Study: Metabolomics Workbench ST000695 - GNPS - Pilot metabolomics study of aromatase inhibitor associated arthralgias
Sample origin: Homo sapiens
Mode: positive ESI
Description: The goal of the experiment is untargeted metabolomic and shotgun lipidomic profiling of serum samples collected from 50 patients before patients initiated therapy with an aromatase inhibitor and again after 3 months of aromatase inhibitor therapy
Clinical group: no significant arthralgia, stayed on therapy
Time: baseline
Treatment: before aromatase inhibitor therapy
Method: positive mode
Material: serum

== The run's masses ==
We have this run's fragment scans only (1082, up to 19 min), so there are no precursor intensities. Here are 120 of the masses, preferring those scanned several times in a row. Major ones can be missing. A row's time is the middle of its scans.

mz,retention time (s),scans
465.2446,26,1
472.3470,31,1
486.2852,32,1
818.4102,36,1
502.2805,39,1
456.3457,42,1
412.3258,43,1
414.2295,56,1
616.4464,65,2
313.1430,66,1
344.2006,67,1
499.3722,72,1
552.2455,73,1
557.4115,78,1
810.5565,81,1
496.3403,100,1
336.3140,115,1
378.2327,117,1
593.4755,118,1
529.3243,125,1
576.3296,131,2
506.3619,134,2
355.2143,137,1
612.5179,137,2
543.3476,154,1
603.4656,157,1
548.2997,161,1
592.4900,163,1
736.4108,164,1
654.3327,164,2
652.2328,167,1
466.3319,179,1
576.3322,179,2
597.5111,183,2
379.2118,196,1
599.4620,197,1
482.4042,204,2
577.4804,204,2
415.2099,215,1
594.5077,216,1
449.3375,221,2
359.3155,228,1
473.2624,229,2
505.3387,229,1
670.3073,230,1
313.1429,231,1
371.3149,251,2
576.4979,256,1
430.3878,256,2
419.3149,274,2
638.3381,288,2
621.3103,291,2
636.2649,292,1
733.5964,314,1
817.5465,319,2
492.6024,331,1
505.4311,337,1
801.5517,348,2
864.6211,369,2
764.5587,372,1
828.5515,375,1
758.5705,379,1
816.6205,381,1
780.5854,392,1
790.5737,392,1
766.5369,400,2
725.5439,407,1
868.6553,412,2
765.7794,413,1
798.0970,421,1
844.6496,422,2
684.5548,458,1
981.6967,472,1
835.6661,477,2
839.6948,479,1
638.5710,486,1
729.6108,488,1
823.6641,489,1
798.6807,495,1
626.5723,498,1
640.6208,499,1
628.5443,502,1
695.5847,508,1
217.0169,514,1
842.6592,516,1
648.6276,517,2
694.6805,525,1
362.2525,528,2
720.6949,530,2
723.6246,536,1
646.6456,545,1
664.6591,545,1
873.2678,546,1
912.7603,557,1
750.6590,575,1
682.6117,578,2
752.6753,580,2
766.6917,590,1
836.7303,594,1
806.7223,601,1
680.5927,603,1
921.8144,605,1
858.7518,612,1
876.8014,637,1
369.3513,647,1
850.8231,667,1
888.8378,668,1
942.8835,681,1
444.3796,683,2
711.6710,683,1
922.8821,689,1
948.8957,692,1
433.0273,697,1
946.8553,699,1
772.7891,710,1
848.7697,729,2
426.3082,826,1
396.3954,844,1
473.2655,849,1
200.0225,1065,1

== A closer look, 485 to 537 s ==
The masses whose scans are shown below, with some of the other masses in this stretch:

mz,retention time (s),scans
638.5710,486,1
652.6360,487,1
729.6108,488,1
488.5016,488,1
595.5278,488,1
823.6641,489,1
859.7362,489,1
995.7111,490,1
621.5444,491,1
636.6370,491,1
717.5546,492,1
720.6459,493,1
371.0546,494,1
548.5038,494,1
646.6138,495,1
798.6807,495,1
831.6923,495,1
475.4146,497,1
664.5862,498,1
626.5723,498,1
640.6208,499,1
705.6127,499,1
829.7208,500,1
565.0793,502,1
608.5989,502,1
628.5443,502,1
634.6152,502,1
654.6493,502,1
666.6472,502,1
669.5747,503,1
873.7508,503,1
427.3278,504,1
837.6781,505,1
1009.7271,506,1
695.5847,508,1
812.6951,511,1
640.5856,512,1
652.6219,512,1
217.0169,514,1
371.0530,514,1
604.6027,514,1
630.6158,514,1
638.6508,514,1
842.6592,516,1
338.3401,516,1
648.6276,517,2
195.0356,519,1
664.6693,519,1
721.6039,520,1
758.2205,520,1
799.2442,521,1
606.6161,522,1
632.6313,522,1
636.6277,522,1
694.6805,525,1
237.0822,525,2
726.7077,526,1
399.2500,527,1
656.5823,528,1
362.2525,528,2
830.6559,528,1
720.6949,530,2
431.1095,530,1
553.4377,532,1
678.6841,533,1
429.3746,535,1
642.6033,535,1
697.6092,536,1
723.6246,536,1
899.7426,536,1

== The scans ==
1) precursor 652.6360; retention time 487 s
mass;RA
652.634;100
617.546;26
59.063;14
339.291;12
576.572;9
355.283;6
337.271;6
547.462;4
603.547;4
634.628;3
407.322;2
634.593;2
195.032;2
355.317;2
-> Likely inorganic or metal-containing ion. This scan alone may not settle the call. Confidence 0.53.

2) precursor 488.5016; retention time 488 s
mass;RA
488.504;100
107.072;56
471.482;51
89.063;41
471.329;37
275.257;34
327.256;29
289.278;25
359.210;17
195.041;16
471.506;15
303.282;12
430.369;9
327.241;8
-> The ion is C30H66NO3+. This scan alone may not settle the call.

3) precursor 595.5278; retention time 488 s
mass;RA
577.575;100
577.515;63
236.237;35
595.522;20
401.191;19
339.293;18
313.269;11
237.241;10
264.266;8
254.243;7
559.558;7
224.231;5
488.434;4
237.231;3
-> Tentative composition C37H71O5+. Much of the strong signal is not assigned to this ion.

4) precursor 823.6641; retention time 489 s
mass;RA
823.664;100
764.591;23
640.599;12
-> [M+Na]+ of SM 41:1;O2, C46H93N2O6P. Confidence 0.95.
Peak assignments:
  764.591 C43H84NNaO6P+
  823.664 C46H93N2NaO6P+ precursor

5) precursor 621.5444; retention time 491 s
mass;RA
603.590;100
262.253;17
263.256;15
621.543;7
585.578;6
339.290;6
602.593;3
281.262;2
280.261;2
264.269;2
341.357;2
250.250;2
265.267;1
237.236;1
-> Tentative composition C39H73O5+. Much of the strong signal is not assigned to this ion.

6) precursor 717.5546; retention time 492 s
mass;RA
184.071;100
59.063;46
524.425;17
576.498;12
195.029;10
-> Tentative composition C39H78N2O7P+.

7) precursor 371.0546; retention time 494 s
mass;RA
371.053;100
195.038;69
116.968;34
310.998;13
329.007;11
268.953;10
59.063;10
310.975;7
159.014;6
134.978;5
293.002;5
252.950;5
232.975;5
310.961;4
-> Likely metal adduct ion. Confidence 0.78.

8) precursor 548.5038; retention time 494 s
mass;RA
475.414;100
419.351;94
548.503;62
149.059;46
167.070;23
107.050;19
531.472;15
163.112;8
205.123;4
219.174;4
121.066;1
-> Likely Irganox 1076, CCCCCCCCCCCCCCCCCCOC(=O)CCc1cc(C(C)(C)C)c(O)c(C(C)(C)C)c1 or a close isomer (C35H62O3, [M+NH4]+). Confidence 0.77.
Peak assignments:
  107.050 C7H7O+
  149.059 C9H9O2+
  163.112 C11H15O+
  167.070 C9H11O3+
  205.123 C13H17O2+
  219.174 C15H23O+
  419.351 C27H47O3+
  475.414 C31H55O3+
  548.503 C35H66NO3+ precursor

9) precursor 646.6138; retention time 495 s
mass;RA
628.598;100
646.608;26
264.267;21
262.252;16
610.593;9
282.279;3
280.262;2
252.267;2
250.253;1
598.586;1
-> The ion is C42H80NO3+.

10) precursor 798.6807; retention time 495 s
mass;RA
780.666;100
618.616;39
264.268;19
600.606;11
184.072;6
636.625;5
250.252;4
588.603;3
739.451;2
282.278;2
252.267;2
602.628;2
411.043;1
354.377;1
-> The ion is C47H92NO8+.

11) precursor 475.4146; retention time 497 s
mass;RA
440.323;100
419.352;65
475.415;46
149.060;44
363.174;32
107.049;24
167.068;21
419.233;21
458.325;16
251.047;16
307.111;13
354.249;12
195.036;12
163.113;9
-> C31H55O3+; most likely C31H54O3 as [M+H]+. No structure assigned.

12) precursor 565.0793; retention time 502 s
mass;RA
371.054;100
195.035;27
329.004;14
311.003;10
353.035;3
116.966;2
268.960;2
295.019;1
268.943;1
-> Formula candidates: C16H27N2O16P2+ 0.14.

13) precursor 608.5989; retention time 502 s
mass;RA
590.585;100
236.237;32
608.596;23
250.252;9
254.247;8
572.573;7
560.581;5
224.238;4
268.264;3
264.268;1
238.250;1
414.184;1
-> A weak lead: Cer 39:1;O2, C39H77NO3, [M+H]+. Confidence 0.62.
Peak assignments:
  224.238 C15H30N+
  236.237 C16H30N+
  250.252 C17H32N+
  254.247 C16H32NO+
  590.585 C39H76NO2+
  608.596 C39H78NO3+ precursor

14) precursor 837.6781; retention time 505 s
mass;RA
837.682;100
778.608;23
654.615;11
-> Likely the lipid SM 42:1;O2 (C47H95N2O6P, [M+Na]+). Confidence 0.86.
Peak assignments:
  778.608 C44H86NNaO6P+
  837.682 C47H95N2NaO6P+ precursor

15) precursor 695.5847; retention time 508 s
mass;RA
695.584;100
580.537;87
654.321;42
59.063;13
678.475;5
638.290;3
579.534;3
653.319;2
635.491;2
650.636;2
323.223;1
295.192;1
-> Likely inorganic or metal-containing ion. Confidence 0.80.

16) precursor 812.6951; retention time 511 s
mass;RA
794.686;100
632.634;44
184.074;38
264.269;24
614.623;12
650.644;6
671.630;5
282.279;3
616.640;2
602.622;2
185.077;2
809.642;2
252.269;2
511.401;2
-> Mass differences fit H2O to 794.686, C6H12O6 to 632.634.

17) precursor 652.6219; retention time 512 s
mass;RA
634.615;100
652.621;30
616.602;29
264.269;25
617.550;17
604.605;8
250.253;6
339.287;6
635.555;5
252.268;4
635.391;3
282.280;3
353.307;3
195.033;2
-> C41H82NO4+; most likely C41H81NO4 as [M+H]+. No structure assigned. Confidence 1.00.
Peak assignments:
  250.253 C17H32N+
  264.269 C18H34N+
  604.605 C40H78NO2+
  616.602 C41H78NO2+
  634.615 C41H80NO3+
  652.621 C41H82NO4+ precursor

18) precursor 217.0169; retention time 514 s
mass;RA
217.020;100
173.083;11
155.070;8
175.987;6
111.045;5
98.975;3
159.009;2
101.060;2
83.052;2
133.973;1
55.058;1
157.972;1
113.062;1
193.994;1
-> Small ions: 111.045 C6H7O2+.

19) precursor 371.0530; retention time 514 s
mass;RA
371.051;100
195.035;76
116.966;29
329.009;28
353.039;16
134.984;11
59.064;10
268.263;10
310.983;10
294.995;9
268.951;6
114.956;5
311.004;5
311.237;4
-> Likely metal adduct ion. This scan alone may not settle the call. Confidence 0.73.

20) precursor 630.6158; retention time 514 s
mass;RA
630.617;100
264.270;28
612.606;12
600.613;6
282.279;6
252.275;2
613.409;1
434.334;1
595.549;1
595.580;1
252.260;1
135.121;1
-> The ion is C42H80NO2+. Confidence 1.00.
Peak assignments:
  264.270 C18H34N+
  282.279 C18H36NO+
  612.606 C42H78NO+
  630.617 C42H80NO2+ precursor

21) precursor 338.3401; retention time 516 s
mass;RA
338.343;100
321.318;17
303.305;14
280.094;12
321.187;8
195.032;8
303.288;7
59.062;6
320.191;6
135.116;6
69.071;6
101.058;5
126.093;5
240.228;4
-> Tentative composition C22H44NO+.

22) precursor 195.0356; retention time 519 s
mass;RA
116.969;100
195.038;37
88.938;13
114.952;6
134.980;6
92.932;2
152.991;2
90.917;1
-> Likely inorganic or metal-containing ion. Confidence 0.80.

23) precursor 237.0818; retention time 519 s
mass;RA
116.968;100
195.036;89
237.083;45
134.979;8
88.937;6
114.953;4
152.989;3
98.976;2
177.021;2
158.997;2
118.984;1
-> Likely inorganic or metal-containing ion. Confidence 0.93.

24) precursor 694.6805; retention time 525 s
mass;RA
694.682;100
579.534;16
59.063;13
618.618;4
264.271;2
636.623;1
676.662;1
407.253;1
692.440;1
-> Likely inorganic or metal-containing ion. Confidence 0.80.

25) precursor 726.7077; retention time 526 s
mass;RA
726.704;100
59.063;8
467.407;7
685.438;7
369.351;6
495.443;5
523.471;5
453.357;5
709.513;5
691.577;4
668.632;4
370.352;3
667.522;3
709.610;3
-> Precursor ion composition C49H92NO2+; no structure assigned.
Peak assignments:
  369.351 C27H45+
  668.632 C45H82NO2+

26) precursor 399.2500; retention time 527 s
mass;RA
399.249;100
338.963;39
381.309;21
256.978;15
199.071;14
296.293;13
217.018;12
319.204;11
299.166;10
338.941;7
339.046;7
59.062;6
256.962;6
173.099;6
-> Tentative composition C18H40O7P+.

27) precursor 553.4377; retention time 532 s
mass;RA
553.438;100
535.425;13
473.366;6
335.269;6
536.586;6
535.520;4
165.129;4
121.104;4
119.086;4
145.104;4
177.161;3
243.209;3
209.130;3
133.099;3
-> Small ions: 119.086 C9H11+.

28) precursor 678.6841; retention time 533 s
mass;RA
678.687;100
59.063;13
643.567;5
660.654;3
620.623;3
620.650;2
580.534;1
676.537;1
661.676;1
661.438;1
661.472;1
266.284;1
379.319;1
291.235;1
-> Likely inorganic or metal-containing ion. Confidence 0.80.

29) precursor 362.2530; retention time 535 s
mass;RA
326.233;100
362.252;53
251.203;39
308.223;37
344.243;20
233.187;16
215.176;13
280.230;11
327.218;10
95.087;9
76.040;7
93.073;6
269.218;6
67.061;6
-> Mass differences fit H2O to 344.243, 2 H2O to 326.233, 3 H2O to 308.223. Small ions: 76.040 C2H6NO2+.

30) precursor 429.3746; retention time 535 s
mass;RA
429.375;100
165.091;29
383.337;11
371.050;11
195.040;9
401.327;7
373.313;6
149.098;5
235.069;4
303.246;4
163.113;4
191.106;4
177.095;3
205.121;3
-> The ion is C29H49O2+. This scan alone may not settle the call.

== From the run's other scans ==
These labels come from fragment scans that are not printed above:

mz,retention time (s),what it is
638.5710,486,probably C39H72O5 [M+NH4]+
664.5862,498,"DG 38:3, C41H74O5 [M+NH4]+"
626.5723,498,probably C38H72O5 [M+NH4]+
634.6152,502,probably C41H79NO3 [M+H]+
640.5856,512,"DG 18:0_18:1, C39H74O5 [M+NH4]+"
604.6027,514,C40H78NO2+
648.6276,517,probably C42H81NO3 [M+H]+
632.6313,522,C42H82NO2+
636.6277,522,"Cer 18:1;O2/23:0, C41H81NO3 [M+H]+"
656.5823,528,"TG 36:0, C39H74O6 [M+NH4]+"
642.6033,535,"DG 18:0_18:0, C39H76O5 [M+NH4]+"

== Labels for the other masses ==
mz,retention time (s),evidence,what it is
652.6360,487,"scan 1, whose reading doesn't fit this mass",no label
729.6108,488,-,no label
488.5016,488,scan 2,probably C30H66NO3+
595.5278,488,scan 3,tentatively C37H71O5+ (the spectrum may be mixed)
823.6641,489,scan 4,"SM 41:1;O2, C46H93N2O6P [M+Na]+"
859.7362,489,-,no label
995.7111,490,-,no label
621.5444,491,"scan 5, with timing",probably [M+H]+ of the molecule that gives 638.5710 (C39H72O5)
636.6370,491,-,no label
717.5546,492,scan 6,tentatively C39H78N2O7P+
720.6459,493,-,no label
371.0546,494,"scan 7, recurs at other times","probably a metal adduct ion (perhaps background, or a peak's tail)"
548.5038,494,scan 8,"likely Irganox 1076 or an isomer, C35H62O3 [M+NH4]+, usually a lab contaminant"
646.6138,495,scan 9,probably C42H80NO3+
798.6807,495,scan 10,probably C47H92NO8+
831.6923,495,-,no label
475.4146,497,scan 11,probably C31H54O3 [M+H]+
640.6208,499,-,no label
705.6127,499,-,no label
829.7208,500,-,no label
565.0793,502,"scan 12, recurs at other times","no label (perhaps background, or a peak's tail)"
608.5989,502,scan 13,"tentatively Cer 39:1;O2, C39H77NO3 [M+H]+"
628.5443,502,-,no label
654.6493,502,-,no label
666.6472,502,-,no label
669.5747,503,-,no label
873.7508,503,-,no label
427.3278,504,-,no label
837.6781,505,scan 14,"likely SM 42:1;O2, C47H95N2O6P [M+Na]+"
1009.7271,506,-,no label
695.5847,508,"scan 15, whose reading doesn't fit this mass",no label
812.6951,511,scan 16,no label
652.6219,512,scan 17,probably C41H81NO4 [M+H]+
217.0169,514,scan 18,no label
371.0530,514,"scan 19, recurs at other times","probably a metal adduct ion (perhaps background, or a peak's tail)"
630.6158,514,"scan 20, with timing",probably [M+H-H2O]+ of the molecule that gives 648.6276 (C42H81NO3)
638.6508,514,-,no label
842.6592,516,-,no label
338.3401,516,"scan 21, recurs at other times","tentatively C22H44NO+ (perhaps background, or a peak's tail)"
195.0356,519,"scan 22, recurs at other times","probably an inorganic or metal-containing ion (perhaps background, or a peak's tail)"
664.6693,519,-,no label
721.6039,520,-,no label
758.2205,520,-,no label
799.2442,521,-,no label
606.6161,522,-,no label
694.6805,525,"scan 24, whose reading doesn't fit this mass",no label
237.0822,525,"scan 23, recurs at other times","probably an inorganic or metal-containing ion (perhaps background, or a peak's tail)"
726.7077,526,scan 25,C49H92NO2+
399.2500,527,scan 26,tentatively C18H40O7P+
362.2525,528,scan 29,no label
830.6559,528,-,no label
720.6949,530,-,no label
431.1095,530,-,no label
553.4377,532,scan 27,no label
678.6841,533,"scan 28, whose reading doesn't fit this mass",no label
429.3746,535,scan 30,probably C29H49O2+
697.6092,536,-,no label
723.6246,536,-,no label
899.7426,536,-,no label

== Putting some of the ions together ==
- At 486 s, 2 masses probably come from one molecule, C39H72O5: 638.5710 [M+NH4]+ and 621.5444 [M+H]+.
- At 517 s, 2 masses probably come from one molecule, C42H81NO3: 648.6276 [M+H]+ and 630.6158 [M+H-H2O]+.